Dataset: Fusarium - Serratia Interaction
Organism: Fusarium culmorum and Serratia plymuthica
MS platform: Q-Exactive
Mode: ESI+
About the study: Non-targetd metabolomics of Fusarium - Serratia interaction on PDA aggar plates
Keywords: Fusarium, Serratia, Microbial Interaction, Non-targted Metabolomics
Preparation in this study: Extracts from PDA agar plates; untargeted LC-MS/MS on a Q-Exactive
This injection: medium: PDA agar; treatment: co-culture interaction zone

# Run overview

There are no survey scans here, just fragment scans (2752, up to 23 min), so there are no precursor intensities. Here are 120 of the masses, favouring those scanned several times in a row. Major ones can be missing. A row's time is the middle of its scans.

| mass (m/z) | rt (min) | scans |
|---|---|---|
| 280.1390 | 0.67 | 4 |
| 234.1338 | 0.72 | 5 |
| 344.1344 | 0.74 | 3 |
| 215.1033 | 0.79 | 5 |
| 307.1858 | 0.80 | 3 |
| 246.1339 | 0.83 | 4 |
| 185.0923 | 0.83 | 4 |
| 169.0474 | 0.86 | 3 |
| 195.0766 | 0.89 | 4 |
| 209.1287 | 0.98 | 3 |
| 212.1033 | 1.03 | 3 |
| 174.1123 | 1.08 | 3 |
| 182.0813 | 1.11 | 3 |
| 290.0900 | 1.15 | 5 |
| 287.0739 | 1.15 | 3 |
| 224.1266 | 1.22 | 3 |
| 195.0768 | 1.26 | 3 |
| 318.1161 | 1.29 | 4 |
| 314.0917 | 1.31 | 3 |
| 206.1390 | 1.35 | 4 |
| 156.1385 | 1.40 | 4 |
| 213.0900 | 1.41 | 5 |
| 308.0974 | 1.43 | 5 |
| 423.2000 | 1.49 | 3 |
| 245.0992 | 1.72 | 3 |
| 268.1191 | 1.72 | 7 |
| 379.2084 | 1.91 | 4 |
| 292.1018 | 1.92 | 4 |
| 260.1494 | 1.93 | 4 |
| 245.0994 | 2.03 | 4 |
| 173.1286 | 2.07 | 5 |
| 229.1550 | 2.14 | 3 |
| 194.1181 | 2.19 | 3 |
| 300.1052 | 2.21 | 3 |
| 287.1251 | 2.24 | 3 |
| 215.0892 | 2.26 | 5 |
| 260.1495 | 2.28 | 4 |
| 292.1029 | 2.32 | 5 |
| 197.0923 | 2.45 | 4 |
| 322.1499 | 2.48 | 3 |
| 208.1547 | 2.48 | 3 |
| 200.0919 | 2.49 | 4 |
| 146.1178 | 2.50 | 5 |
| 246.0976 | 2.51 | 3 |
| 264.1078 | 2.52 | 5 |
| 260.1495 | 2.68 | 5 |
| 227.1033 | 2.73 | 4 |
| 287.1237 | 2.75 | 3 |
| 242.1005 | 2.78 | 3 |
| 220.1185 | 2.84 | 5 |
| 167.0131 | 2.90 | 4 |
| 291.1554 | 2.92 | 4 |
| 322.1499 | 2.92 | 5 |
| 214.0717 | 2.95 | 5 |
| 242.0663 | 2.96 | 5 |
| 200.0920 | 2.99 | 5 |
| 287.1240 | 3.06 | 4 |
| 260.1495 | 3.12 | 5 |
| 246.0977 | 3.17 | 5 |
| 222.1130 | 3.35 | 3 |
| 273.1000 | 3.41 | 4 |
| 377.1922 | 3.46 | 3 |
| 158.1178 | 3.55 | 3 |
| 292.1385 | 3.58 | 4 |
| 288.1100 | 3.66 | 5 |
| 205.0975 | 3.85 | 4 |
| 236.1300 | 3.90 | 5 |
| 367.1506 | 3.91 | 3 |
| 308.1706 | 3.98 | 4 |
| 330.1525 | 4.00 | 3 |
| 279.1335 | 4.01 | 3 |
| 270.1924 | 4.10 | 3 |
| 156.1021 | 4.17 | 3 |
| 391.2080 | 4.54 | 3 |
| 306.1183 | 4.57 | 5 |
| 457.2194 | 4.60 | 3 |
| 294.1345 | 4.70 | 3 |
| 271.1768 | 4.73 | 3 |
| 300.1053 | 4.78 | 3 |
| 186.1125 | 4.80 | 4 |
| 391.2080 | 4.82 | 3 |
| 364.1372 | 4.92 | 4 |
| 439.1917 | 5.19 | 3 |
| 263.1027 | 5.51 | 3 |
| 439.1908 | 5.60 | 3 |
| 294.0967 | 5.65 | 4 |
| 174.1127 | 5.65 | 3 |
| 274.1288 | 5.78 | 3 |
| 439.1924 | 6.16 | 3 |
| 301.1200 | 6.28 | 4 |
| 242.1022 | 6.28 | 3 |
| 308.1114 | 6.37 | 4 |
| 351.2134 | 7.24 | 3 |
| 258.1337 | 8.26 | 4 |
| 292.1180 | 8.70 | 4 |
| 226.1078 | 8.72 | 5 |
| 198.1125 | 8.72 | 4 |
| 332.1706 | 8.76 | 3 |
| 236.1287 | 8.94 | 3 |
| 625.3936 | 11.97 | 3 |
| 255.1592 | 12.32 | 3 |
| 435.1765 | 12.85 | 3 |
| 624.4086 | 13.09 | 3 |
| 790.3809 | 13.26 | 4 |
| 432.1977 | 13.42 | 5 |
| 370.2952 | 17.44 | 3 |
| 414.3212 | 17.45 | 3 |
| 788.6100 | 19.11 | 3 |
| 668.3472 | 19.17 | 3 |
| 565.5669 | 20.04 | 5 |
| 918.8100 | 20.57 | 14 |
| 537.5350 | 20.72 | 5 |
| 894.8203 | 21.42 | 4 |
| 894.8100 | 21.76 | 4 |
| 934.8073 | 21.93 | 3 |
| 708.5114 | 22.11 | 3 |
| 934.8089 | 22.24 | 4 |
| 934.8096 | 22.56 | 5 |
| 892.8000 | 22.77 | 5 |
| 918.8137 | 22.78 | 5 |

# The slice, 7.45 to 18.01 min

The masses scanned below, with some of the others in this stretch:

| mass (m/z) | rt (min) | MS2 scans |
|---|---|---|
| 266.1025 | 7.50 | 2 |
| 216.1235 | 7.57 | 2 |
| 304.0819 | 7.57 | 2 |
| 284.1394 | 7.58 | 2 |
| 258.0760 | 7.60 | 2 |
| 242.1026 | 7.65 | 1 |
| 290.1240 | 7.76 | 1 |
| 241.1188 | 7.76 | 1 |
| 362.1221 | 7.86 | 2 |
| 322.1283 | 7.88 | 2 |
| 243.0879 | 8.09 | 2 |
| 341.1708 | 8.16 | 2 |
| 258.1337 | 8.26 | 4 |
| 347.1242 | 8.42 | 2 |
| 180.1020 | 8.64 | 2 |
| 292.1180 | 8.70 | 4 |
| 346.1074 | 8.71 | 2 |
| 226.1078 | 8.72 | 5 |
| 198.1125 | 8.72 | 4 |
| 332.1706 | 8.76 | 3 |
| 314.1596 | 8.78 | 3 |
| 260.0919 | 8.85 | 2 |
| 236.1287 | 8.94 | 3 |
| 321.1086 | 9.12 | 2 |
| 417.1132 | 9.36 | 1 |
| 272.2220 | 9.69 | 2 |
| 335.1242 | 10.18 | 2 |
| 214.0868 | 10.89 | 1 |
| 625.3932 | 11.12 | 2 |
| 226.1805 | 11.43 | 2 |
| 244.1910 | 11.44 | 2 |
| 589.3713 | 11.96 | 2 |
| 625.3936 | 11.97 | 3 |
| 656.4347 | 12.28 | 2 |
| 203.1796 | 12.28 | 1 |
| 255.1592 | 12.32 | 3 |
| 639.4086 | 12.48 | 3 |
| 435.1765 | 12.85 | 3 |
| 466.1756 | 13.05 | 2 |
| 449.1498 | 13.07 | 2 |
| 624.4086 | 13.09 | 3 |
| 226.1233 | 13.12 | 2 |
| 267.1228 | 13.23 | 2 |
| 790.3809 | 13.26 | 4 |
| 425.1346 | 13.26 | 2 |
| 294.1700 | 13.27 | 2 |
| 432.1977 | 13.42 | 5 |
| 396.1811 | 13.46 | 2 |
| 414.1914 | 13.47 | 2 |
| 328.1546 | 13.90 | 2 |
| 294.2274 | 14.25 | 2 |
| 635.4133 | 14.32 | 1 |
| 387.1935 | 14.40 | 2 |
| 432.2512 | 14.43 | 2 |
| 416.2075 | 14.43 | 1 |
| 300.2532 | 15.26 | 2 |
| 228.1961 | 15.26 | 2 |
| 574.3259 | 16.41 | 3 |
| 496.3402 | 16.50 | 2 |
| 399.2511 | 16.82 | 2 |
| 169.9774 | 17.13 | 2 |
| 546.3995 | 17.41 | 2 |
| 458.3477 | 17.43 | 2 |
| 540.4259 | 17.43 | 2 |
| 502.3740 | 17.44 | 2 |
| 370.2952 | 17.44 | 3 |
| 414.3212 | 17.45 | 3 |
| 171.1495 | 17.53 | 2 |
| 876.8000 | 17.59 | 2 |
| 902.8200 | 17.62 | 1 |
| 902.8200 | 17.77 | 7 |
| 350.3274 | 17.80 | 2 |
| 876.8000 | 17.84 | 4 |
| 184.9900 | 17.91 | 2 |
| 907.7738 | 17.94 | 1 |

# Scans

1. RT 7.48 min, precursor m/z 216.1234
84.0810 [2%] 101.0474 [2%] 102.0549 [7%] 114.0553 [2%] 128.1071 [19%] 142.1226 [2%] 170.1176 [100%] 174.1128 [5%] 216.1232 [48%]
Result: Ion C10H18NO4+, likely [M+H]+ of C10H17NO4; structure open. Likely class: Carboxylic acids and derivatives.
Peak assignments:
102.0549 = C4H8NO2+
128.1071 = C7H14NO+ loss of C3H4O3
170.1176 = C9H16NO2+ loss of CH2O2
174.1128 = C8H16NO3+ loss of C2H2O
216.1232 = C10H18NO4+ precursor

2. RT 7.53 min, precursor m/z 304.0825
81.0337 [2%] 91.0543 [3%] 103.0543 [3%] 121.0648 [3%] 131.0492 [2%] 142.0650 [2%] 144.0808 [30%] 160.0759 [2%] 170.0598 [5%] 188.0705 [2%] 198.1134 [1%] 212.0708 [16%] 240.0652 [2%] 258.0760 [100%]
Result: Ion C15H14NO6+, likely [M+H]+ of C15H13NO6; structure open.
Peak assignments:
144.0808 = C10H10N+
170.0598 = C11H8NO+
212.0708 = C13H10NO2+ loss of C2H4O4
258.0760 = C14H12NO4+ loss of CH2O2

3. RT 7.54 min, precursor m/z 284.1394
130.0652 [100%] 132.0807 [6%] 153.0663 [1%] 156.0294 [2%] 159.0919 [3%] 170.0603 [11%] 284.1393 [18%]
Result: Level 2: cyclo(L-Trp-L-Pro) | C16H17N3O2 | [M+H]+ | C1(=O)C(Cc2c[nH]c3ccccc23)NC(=O)C2CCCN12.
Peak assignments:
130.0652 = C9H8N+ indolylmethyl (quinolinium)
132.0807 = C9H10N+ (piece *Cc1c[nH]c2ccccc12)
153.0663 = C7H9N2O2+ (piece *C1NC(=O)C2CCCN2C1=O)
159.0919 = C10H11N2+ tryptophan immonium
170.0603 = C11H8NO+
284.1393 = C16H18N3O2+ precursor

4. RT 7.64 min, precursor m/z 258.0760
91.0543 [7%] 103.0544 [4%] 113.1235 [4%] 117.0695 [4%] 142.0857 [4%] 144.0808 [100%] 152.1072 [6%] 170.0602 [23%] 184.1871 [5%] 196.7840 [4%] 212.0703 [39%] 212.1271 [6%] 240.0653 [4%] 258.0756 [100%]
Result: The ion is C14H12NO4+.
Peak assignments:
91.0543 = C7H7+
103.0544 = C8H7+
117.0695 = C9H9+
144.0808 = C10H10N+
170.0602 = C11H8NO+ loss of C3H4O3
212.0703 = C13H10NO2+ loss of CH2O2
240.0653 = C14H10NO3+ loss of H2O
258.0756 = C14H12NO4+ precursor

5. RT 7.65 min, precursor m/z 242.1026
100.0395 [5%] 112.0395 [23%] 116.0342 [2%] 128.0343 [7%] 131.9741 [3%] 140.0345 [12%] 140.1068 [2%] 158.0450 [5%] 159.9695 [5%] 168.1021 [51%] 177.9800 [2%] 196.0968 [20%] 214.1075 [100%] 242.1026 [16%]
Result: Ion C11H16NO5+, likely [M+H]+ of C11H15NO5; structure open.
Peak assignments:
100.0395 = C4H6NO2+
112.0395 = C5H6NO2+
128.0343 = C5H6NO3+
140.0345 = C6H6NO3+
158.0450 = C6H8NO4+ loss of C5H8O
168.1021 = C9H14NO2+ loss of C2H2O3
196.0968 = C10H14NO3+ loss of CH2O2
214.1075 = C10H16NO4+ loss of CO
242.1026 = C11H16NO5+ precursor

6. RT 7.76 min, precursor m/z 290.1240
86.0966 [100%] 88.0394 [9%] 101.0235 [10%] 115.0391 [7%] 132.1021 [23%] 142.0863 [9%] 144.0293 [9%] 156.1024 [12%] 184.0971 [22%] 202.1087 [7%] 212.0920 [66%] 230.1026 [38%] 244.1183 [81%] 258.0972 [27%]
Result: Ion C12H20NO7+, likely [M+H]+ of C12H19NO7; structure open.
Peak assignments:
86.0966 = C5H12N+
88.0394 = C3H6NO2+
101.0235 = C4H5O3+
115.0391 = C5H7O3+
132.1021 = C6H14NO2+
142.0863 = C7H12NO2+
144.0293 = C5H6NO4+
156.1024 = C8H14NO2+
184.0971 = C9H14NO3+
212.0920 = C10H14NO4+ loss of C2H6O3
230.1026 = C10H16NO5+ loss of C2H4O2
244.1183 = C11H18NO5+ loss of CH2O2
258.0972 = C11H16NO6+ loss of CH4O

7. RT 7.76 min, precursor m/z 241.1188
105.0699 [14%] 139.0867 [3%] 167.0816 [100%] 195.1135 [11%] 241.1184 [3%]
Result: Ion C11H17N2O4+, likely [M+H]+ of C11H16N2O4; structure open.
Peak assignments:
105.0699 = C8H9+
167.0816 = C8H11N2O2+ loss of C3H6O2
195.1135 = C10H15N2O2+ loss of CH2O2
241.1184 = C11H17N2O4+ precursor

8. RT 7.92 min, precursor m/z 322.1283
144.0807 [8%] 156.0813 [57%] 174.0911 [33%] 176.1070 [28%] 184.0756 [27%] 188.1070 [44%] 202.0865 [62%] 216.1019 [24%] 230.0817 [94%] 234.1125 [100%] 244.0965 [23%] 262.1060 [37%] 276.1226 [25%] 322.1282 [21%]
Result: Ion C16H20NO6+, likely [M+H]+ of C16H19NO6; structure open.
Peak assignments:
144.0807 = C10H10N+
156.0813 = C11H10N+
174.0911 = C11H12NO+
176.1070 = C11H14NO+
184.0756 = C12H10NO+
188.1070 = C12H14NO+
202.0865 = C12H12NO2+
216.1019 = C13H14NO2+
230.0817 = C13H12NO3+ loss of C3H8O3
234.1125 = C13H16NO3+ loss of C3H4O3
244.0965 = C14H14NO3+ loss of C2H6O3
276.1226 = C15H18NO4+ loss of CH2O2
322.1282 = C16H20NO6+ precursor

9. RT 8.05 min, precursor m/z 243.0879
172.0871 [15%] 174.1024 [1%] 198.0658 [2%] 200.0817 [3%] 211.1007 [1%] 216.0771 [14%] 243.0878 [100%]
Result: [M+H]+ of C12H10N4O2: lumichrome, Cc1cc2nc3[nH]c(=O)[nH]c(=O)c3nc2cc1C.
Structure candidates for C12H10N4O2 [M+H]+, most likely first:
lumichrome, Cc1cc2nc3[nH]c(=O)[nH]c(=O)c3nc2cc1C, p=95%
something else, p=5%
Peak assignments:
172.0871 = C10H10N3+ loss of C2HNO2
198.0658 = C11H8N3O+ loss of CH3NO
200.0817 = C11H10N3O+ loss of HNCO
216.0771 = C11H10N3O2+ loss of HCN
243.0878 = C12H11N4O2+ precursor

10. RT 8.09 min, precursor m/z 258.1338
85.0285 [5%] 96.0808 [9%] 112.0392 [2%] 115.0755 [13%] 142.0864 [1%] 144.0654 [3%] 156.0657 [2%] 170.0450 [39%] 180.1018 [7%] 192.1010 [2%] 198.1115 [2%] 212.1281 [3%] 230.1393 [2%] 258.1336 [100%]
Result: The ion is C12H20NO5+.
Peak assignments:
85.0285 = C4H5O2+
96.0808 = C6H10N+
112.0392 = C5H6NO2+
115.0755 = C6H11O2+
144.0654 = C6H10NO3+
156.0657 = C7H10NO3+
170.0450 = C7H8NO4+ loss of C5H12O
180.1018 = C10H14NO2+ loss of C2H6O3
212.1281 = C11H18NO3+ loss of CH2O2
258.1336 = C12H20NO5+ precursor

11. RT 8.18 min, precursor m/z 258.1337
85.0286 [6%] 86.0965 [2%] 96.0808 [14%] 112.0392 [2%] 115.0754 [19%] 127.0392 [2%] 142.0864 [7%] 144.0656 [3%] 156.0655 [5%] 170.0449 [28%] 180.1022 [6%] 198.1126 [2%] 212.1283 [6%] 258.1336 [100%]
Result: The ion is C12H20NO5+.
Peak assignments:
85.0286 = C4H5O2+
86.0965 = C5H12N+
96.0808 = C6H10N+
112.0392 = C5H6NO2+
115.0754 = C6H11O2+
127.0392 = C6H7O3+
142.0864 = C7H12NO2+
144.0656 = C6H10NO3+
156.0655 = C7H10NO3+
170.0449 = C7H8NO4+ loss of C5H12O
180.1022 = C10H14NO2+ loss of C2H6O3
198.1126 = C10H16NO3+ loss of C2H4O2
212.1283 = C11H18NO3+ loss of CH2O2
258.1336 = C12H20NO5+ precursor

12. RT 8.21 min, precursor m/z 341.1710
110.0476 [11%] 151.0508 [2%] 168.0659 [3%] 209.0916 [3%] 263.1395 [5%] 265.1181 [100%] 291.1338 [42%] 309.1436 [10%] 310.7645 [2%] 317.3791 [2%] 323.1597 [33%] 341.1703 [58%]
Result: Ion C16H25N2O6+, likely [M+H]+ of C16H24N2O6; structure open.
Peak assignments:
110.0476 = C5H6N2O+•
263.1395 = C14H19N2O3+ loss of C2H6O3
265.1181 = C13H17N2O4+ loss of C3H8O2
291.1338 = C15H19N2O4+
309.1436 = C15H21N2O5+ loss of CH4O
323.1597 = C16H23N2O5+ loss of H2O
341.1703 = C16H25N2O6+ precursor

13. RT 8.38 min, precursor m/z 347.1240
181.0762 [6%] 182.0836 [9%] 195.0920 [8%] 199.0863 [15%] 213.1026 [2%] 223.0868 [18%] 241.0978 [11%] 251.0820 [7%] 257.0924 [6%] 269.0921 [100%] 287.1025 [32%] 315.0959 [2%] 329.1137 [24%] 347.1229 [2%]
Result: Ion C17H19N2O6+, likely [M+H]+ of C17H18N2O6; structure open.
Structure candidates for C17H18N2O6 [M+H]+, most likely first:
COC(=O)C(O)C(O)c1cc2c([nH]c3ccccc32)c(C(O)CO)n1 (in silico), p=12%
something else, p=88%
Peak assignments:
181.0762 = C12H9N2+
195.0920 = C13H11N2+
199.0863 = C12H11N2O+
223.0868 = C14H11N2O+
241.0978 = C14H13N2O2+
251.0820 = C15H11N2O2+
257.0924 = C14H13N2O3+ loss of C3H6O3
269.0921 = C15H13N2O3+ loss of C2H6O3
287.1025 = C15H15N2O4+ loss of C2H4O2
329.1137 = C17H17N2O5+ loss of H2O
347.1229 = C17H19N2O6+ precursor

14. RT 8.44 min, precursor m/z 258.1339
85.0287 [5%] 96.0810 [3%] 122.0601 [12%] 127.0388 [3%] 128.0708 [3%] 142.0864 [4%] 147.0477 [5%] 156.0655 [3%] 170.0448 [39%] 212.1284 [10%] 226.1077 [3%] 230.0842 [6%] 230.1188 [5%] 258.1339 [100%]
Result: Tentative composition C12H20NO5+.
Structure candidates for C12H19NO5 [M+H]+, most likely first:
1-O-tert-butyl 4-O-methyl 3-oxopiperidine-1,4-dicarboxylate, COC(=O)C1CCN(C(=O)OC(C)(C)C)CC1=O, p=11%
COC(=O)CC1(C(=O)OC(C)(C)C)CNC(=O)C1, p=3%
something else, p=86%
Peak assignments:
85.0287 = C4H5O2+
96.0810 = C6H10N+
122.0601 = C7H8NO+
127.0388 = C6H7O3+
128.0708 = C6H10NO2+
142.0864 = C7H12NO2+
156.0655 = C7H10NO3+
170.0448 = C7H8NO4+ loss of C5H12O
212.1284 = C11H18NO3+ loss of CH2O2
226.1077 = C11H16NO4+ loss of CH4O
258.1339 = C12H20NO5+ precursor

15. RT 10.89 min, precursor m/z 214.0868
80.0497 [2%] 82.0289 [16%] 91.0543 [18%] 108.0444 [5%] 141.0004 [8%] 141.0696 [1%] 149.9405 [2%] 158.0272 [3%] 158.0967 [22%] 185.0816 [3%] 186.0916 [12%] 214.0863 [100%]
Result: Tentative composition C13H12NO2+.
Peak assignments:
80.0497 = C5H6N+
82.0289 = C4H4NO+
91.0543 = C7H7+
108.0444 = C6H6NO+
141.0696 = C11H9+ loss of C2H3NO2
158.0967 = C11H12N+ loss of C2O2
186.0916 = C12H12NO+ loss of CO
214.0863 = C13H12NO2+ precursor

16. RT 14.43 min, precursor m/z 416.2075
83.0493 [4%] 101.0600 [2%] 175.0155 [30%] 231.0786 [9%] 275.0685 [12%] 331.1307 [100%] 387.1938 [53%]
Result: The ion is C23H30NO6+. A better scan would help confirm this.

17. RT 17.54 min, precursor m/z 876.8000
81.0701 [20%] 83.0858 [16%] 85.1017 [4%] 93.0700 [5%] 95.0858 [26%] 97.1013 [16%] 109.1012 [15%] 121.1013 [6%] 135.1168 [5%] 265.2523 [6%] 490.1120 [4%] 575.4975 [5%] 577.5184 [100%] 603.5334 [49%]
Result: [M+NH4]+ of TG 52:2, C55H102O6 (rule-based lipid annotation).
Peak assignments:
81.0701 = C6H9+
83.0858 = C6H11+
85.1017 = C6H13+
93.0700 = C7H9+
95.0858 = C7H11+
97.1013 = C7H13+
109.1012 = C8H13+
121.1013 = C9H13+
135.1168 = C10H15+
265.2523 = C18H33O+
577.5184 = C37H69O4+
603.5334 = C39H71O4+

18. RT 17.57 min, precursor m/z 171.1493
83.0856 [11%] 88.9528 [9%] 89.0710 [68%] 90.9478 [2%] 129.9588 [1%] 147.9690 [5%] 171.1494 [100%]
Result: Ion C9H19N2O+, likely [M+H]+ of C9H18N2O; structure open.
Structure candidates for C9H18N2O [M+H]+, most likely first:
2-amino-N-cyclohexylpropanamide, CC(N)C(=O)NC1CCCCC1, p=8%
2-(methylamino)-N-(1-methylcyclopentyl)acetamide, CNCC(=O)NC1(C)CCCC1, p=4%
1-Cyclohexyl-3-ethylurea, CCNC(=O)NC1CCCCC1, p=4%
something else, p=84%
Peak assignments:
83.0856 = C6H11+ loss of C3H8N2O
89.0710 = C3H9N2O+ loss of C6H10
171.1494 = C9H19N2O+ precursor

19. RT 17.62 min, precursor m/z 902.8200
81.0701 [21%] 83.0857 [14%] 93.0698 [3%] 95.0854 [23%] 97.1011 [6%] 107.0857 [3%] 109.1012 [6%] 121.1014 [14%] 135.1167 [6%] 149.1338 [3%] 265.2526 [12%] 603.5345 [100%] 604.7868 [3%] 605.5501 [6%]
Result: Lipid: TG 54:3 (C57H104O6, [M+NH4]+).
Peak assignments:
81.0701 = C6H9+
83.0857 = C6H11+
95.0854 = C7H11+
97.1011 = C7H13+
109.1012 = C8H13+
121.1014 = C9H13+
135.1167 = C10H15+
265.2526 = C18H33O+
603.5345 = C39H71O4+
605.5501 = C39H73O4+

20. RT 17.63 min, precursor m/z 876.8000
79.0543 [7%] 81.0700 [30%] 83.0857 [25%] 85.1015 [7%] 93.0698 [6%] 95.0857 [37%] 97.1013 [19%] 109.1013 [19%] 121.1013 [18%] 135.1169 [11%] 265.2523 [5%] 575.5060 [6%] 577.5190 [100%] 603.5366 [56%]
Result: [M+NH4]+ of TG 52:2, C55H102O6 (rule-based lipid annotation). Sum composition; the individual chains are not resolved.
Peak assignments:
79.0543 = C6H7+
81.0700 = C6H9+
83.0857 = C6H11+
85.1015 = C6H13+
93.0698 = C7H9+
95.0857 = C7H11+
97.1013 = C7H13+
109.1013 = C8H13+
121.1013 = C9H13+
135.1169 = C10H15+
265.2523 = C18H33O+
575.5060 = C37H67O4+
577.5190 = C37H69O4+
603.5366 = C39H71O4+

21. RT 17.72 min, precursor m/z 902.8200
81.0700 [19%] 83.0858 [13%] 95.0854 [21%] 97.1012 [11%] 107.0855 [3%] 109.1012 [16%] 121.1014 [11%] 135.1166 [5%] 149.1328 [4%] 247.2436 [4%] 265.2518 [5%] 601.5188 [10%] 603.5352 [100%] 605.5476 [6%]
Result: triacylglycerol; TG 54:3; C57H104O6; [M+NH4]+.
Peak assignments:
81.0700 = C6H9+
83.0858 = C6H11+
95.0854 = C7H11+
97.1012 = C7H13+
109.1012 = C8H13+
121.1014 = C9H13+
135.1166 = C10H15+
265.2518 = C18H33O+
601.5188 = C39H69O4+
603.5352 = C39H71O4+

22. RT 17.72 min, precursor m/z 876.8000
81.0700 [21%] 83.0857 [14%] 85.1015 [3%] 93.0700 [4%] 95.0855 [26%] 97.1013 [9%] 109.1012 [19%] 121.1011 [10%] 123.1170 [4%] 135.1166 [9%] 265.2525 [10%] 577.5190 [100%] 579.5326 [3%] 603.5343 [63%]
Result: Level 3: TG 52:2 | C55H102O6 | [M+NH4]+.
Peak assignments:
81.0700 = C6H9+
83.0857 = C6H11+
93.0700 = C7H9+
95.0855 = C7H11+
97.1013 = C7H13+
109.1012 = C8H13+
121.1011 = C9H13+
135.1166 = C10H15+
265.2525 = C18H33O+
577.5190 = C37H69O4+
603.5343 = C39H71O4+

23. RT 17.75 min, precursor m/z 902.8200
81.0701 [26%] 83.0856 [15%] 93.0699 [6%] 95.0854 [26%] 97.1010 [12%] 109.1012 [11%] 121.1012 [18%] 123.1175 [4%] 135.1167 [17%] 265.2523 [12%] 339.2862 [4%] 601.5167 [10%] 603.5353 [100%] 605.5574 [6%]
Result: Level 3: TG 54:3 | C57H104O6 | [M+NH4]+.
Peak assignments:
81.0701 = C6H9+
83.0856 = C6H11+
93.0699 = C7H9+
95.0854 = C7H11+
97.1010 = C7H13+
109.1012 = C8H13+
121.1012 = C9H13+
135.1167 = C10H15+
265.2523 = C18H33O+
601.5167 = C39H69O4+
603.5353 = C39H71O4+

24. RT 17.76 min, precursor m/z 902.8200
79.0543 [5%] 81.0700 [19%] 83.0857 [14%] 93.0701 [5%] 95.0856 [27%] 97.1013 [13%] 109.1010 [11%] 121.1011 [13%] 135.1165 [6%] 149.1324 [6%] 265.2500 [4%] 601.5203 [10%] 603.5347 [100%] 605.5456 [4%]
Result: Level 3: TG 54:3 | C57H104O6 | [M+NH4]+.
Peak assignments:
79.0543 = C6H7+
81.0700 = C6H9+
83.0857 = C6H11+
93.0701 = C7H9+
95.0856 = C7H11+
97.1013 = C7H13+
109.1010 = C8H13+
121.1011 = C9H13+
135.1165 = C10H15+
149.1324 = C11H17+
601.5203 = C39H69O4+
603.5347 = C39H71O4+

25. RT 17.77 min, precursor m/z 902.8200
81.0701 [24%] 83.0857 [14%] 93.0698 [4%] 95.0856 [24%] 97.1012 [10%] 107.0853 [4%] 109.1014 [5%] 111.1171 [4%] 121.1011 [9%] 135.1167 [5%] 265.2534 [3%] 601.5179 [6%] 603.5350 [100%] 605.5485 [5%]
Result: Lipid: TG 54:3 (C57H104O6, [M+NH4]+).
Peak assignments:
81.0701 = C6H9+
83.0857 = C6H11+
95.0856 = C7H11+
97.1012 = C7H13+
107.0853 = C8H11+
109.1014 = C8H13+
121.1011 = C9H13+
135.1167 = C10H15+
601.5179 = C39H69O4+
603.5350 = C39H71O4+
605.5485 = C39H73O4+

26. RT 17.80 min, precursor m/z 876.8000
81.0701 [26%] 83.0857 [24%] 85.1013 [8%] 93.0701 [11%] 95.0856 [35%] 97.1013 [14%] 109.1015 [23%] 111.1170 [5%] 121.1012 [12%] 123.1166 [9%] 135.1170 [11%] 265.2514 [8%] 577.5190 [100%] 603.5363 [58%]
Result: triacylglycerol; TG 52:2; C55H102O6; [M+NH4]+.
Peak assignments:
81.0701 = C6H9+
83.0857 = C6H11+
85.1013 = C6H13+
93.0701 = C7H9+
95.0856 = C7H11+
97.1013 = C7H13+
109.1015 = C8H13+
111.1170 = C8H15+
121.1012 = C9H13+
123.1166 = C9H15+
135.1170 = C10H15+
577.5190 = C37H69O4+
603.5363 = C39H71O4+

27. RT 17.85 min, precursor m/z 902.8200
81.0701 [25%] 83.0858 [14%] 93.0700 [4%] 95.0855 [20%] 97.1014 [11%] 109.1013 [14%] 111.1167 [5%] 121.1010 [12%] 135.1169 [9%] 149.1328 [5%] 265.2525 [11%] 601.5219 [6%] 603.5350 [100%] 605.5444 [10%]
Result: Lipid: TG 54:3 (C57H104O6, [M+NH4]+).
Peak assignments:
81.0701 = C6H9+
83.0858 = C6H11+
93.0700 = C7H9+
95.0855 = C7H11+
97.1014 = C7H13+
109.1013 = C8H13+
111.1167 = C8H15+
121.1010 = C9H13+
135.1169 = C10H15+
149.1328 = C11H17+
265.2525 = C18H33O+
601.5219 = C39H69O4+
603.5350 = C39H71O4+

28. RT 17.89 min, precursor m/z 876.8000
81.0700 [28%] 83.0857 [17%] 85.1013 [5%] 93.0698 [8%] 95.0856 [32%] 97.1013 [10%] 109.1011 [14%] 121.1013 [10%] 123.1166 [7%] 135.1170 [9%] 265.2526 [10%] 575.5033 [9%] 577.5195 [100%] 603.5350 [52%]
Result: Level 3: TG 52:2 | C55H102O6 | [M+NH4]+. Only the total of carbons and double bonds is known.
Peak assignments:
81.0700 = C6H9+
83.0857 = C6H11+
85.1013 = C6H13+
93.0698 = C7H9+
95.0856 = C7H11+
97.1013 = C7H13+
109.1011 = C8H13+
121.1013 = C9H13+
123.1166 = C9H15+
135.1170 = C10H15+
265.2526 = C18H33O+
575.5033 = C37H67O4+
577.5195 = C37H69O4+
603.5350 = C39H71O4+

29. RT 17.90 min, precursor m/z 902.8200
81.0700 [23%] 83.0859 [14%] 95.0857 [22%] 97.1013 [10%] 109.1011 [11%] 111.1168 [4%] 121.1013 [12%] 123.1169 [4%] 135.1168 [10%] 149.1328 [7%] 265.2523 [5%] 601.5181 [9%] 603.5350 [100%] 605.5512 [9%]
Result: [M+NH4]+ of TG 54:3, C57H104O6 (rule-based lipid annotation).
Peak assignments:
81.0700 = C6H9+
83.0859 = C6H11+
95.0857 = C7H11+
97.1013 = C7H13+
109.1011 = C8H13+
111.1168 = C8H15+
121.1013 = C9H13+
135.1168 = C10H15+
149.1328 = C11H17+
265.2523 = C18H33O+
601.5181 = C39H69O4+
603.5350 = C39H71O4+
605.5512 = C39H73O4+

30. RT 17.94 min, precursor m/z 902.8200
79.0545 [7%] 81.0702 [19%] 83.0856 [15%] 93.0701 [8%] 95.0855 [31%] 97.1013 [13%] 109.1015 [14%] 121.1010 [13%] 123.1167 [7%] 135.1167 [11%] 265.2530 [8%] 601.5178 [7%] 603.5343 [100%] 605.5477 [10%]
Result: Lipid: TG 54:3 (C57H104O6, [M+NH4]+). Sum composition; the individual chains are not resolved.
Peak assignments:
79.0545 = C6H7+
81.0702 = C6H9+
83.0856 = C6H11+
93.0701 = C7H9+
95.0855 = C7H11+
97.1013 = C7H13+
109.1015 = C8H13+
121.1010 = C9H13+
123.1167 = C9H15+
135.1167 = C10H15+
265.2530 = C18H33O+
601.5178 = C39H69O4+
603.5343 = C39H71O4+

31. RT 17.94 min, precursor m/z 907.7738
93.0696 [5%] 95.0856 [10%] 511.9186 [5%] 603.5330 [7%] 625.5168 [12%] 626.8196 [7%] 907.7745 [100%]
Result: Tentative composition C57H104NaO6+.
Peak assignments:
93.0696 = C7H9+
95.0856 = C7H11+
907.7745 = C57H104NaO6+ precursor

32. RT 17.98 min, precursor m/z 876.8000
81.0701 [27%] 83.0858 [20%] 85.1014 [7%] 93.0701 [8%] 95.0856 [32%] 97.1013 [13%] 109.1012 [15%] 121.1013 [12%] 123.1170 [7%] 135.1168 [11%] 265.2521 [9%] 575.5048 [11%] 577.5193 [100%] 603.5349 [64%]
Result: Level 3: TG 52:2 | C55H102O6 | [M+NH4]+.
Peak assignments:
81.0701 = C6H9+
83.0858 = C6H11+
85.1014 = C6H13+
93.0701 = C7H9+
95.0856 = C7H11+
97.1013 = C7H13+
109.1012 = C8H13+
121.1013 = C9H13+
123.1170 = C9H15+
135.1168 = C10H15+
265.2521 = C18H33O+
575.5048 = C37H67O4+
577.5193 = C37H69O4+
603.5349 = C39H71O4+

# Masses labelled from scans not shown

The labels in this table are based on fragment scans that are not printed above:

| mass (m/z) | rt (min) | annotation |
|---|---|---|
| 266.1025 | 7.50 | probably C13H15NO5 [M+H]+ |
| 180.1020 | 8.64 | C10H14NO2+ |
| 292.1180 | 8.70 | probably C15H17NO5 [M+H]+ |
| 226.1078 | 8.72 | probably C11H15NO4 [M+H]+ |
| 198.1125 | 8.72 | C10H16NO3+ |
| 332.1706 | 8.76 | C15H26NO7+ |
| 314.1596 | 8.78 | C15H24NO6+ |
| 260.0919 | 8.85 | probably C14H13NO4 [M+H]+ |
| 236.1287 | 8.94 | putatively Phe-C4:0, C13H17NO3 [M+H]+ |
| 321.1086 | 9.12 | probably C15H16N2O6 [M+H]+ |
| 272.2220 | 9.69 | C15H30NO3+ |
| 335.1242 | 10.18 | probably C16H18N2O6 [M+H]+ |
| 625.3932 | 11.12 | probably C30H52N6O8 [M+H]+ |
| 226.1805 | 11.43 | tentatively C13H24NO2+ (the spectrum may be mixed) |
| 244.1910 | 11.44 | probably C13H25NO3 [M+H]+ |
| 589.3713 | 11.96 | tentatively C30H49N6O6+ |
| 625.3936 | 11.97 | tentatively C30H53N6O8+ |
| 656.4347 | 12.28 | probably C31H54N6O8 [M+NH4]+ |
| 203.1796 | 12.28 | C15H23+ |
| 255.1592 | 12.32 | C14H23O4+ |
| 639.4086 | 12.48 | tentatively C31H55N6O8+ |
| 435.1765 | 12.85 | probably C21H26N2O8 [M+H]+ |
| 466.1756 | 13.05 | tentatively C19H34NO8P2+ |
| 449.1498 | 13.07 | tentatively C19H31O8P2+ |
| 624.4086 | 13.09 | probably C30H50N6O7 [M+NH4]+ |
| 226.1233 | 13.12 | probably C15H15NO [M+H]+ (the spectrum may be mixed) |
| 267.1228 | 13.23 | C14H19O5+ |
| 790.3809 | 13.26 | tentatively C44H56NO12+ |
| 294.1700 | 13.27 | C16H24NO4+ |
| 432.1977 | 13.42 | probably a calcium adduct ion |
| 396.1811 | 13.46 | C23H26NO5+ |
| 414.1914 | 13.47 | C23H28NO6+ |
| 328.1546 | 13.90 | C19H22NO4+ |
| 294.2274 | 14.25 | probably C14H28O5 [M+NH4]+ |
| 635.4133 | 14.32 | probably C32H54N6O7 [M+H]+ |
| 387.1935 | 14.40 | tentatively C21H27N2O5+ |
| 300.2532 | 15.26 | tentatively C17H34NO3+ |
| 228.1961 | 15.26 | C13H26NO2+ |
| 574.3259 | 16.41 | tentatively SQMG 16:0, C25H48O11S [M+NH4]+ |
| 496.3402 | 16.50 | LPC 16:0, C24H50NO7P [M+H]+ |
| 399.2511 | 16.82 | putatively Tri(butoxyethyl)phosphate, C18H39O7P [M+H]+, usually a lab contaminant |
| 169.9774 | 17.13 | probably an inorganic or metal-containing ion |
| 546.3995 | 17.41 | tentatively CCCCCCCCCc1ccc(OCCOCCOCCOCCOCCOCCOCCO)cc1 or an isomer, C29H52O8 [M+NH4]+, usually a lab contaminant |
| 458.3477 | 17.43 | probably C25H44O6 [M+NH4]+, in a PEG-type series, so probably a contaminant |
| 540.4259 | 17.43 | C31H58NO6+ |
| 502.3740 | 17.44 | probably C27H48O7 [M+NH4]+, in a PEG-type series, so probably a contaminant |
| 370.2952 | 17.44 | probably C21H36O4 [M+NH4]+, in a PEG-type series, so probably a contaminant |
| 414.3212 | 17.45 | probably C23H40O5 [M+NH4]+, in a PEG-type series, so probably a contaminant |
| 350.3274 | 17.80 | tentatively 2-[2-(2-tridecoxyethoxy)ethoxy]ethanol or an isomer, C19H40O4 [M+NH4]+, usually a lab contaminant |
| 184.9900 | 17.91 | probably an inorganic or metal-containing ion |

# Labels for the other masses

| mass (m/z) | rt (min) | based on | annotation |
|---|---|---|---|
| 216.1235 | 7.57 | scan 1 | probably C10H17NO4 [M+H]+ |
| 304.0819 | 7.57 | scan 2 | probably C15H13NO6 [M+H]+ |
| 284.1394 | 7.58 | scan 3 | putatively cyclo(L-Trp-L-Pro), C16H17N3O2 [M+H]+ |
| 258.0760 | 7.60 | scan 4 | C14H12NO4+ |
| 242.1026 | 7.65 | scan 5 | probably C11H15NO5 [M+H]+ |
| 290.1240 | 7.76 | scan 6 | probably C12H19NO7 [M+H]+ |
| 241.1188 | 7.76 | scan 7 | probably C11H16N2O4 [M+H]+ |
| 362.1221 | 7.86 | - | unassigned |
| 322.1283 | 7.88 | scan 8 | probably C16H19NO6 [M+H]+ |
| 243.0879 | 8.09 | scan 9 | lumichrome, C12H10N4O2 [M+H]+ |
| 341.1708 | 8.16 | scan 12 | probably C16H24N2O6 [M+H]+ |
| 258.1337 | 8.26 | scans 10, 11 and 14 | C12H20NO5+ |
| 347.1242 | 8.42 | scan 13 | probably C17H18N2O6 [M+H]+ |
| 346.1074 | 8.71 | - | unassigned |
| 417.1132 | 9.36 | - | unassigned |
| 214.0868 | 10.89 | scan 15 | tentatively C13H12NO2+ |
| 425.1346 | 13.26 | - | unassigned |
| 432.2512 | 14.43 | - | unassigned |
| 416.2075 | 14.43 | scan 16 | probably C23H30NO6+ |
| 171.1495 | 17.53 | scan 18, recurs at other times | probably C9H18N2O [M+H]+ (perhaps background, or a peak's tail) |
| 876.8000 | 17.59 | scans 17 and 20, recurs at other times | TG 52:2, C55H102O6 [M+NH4]+ (perhaps background, or a peak's tail) |
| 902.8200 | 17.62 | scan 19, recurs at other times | TG 54:3, C57H104O6 [M+NH4]+ (perhaps background, or a peak's tail) |
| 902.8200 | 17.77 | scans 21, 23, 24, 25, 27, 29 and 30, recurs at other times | TG 54:3, C57H104O6 [M+NH4]+ (perhaps background, or a peak's tail) |
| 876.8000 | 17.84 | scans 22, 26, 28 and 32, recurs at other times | TG 52:2, C55H102O6 [M+NH4]+ (perhaps background, or a peak's tail) |
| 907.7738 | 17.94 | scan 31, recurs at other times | tentatively C57H104NaO6+ (perhaps background, or a peak's tail) |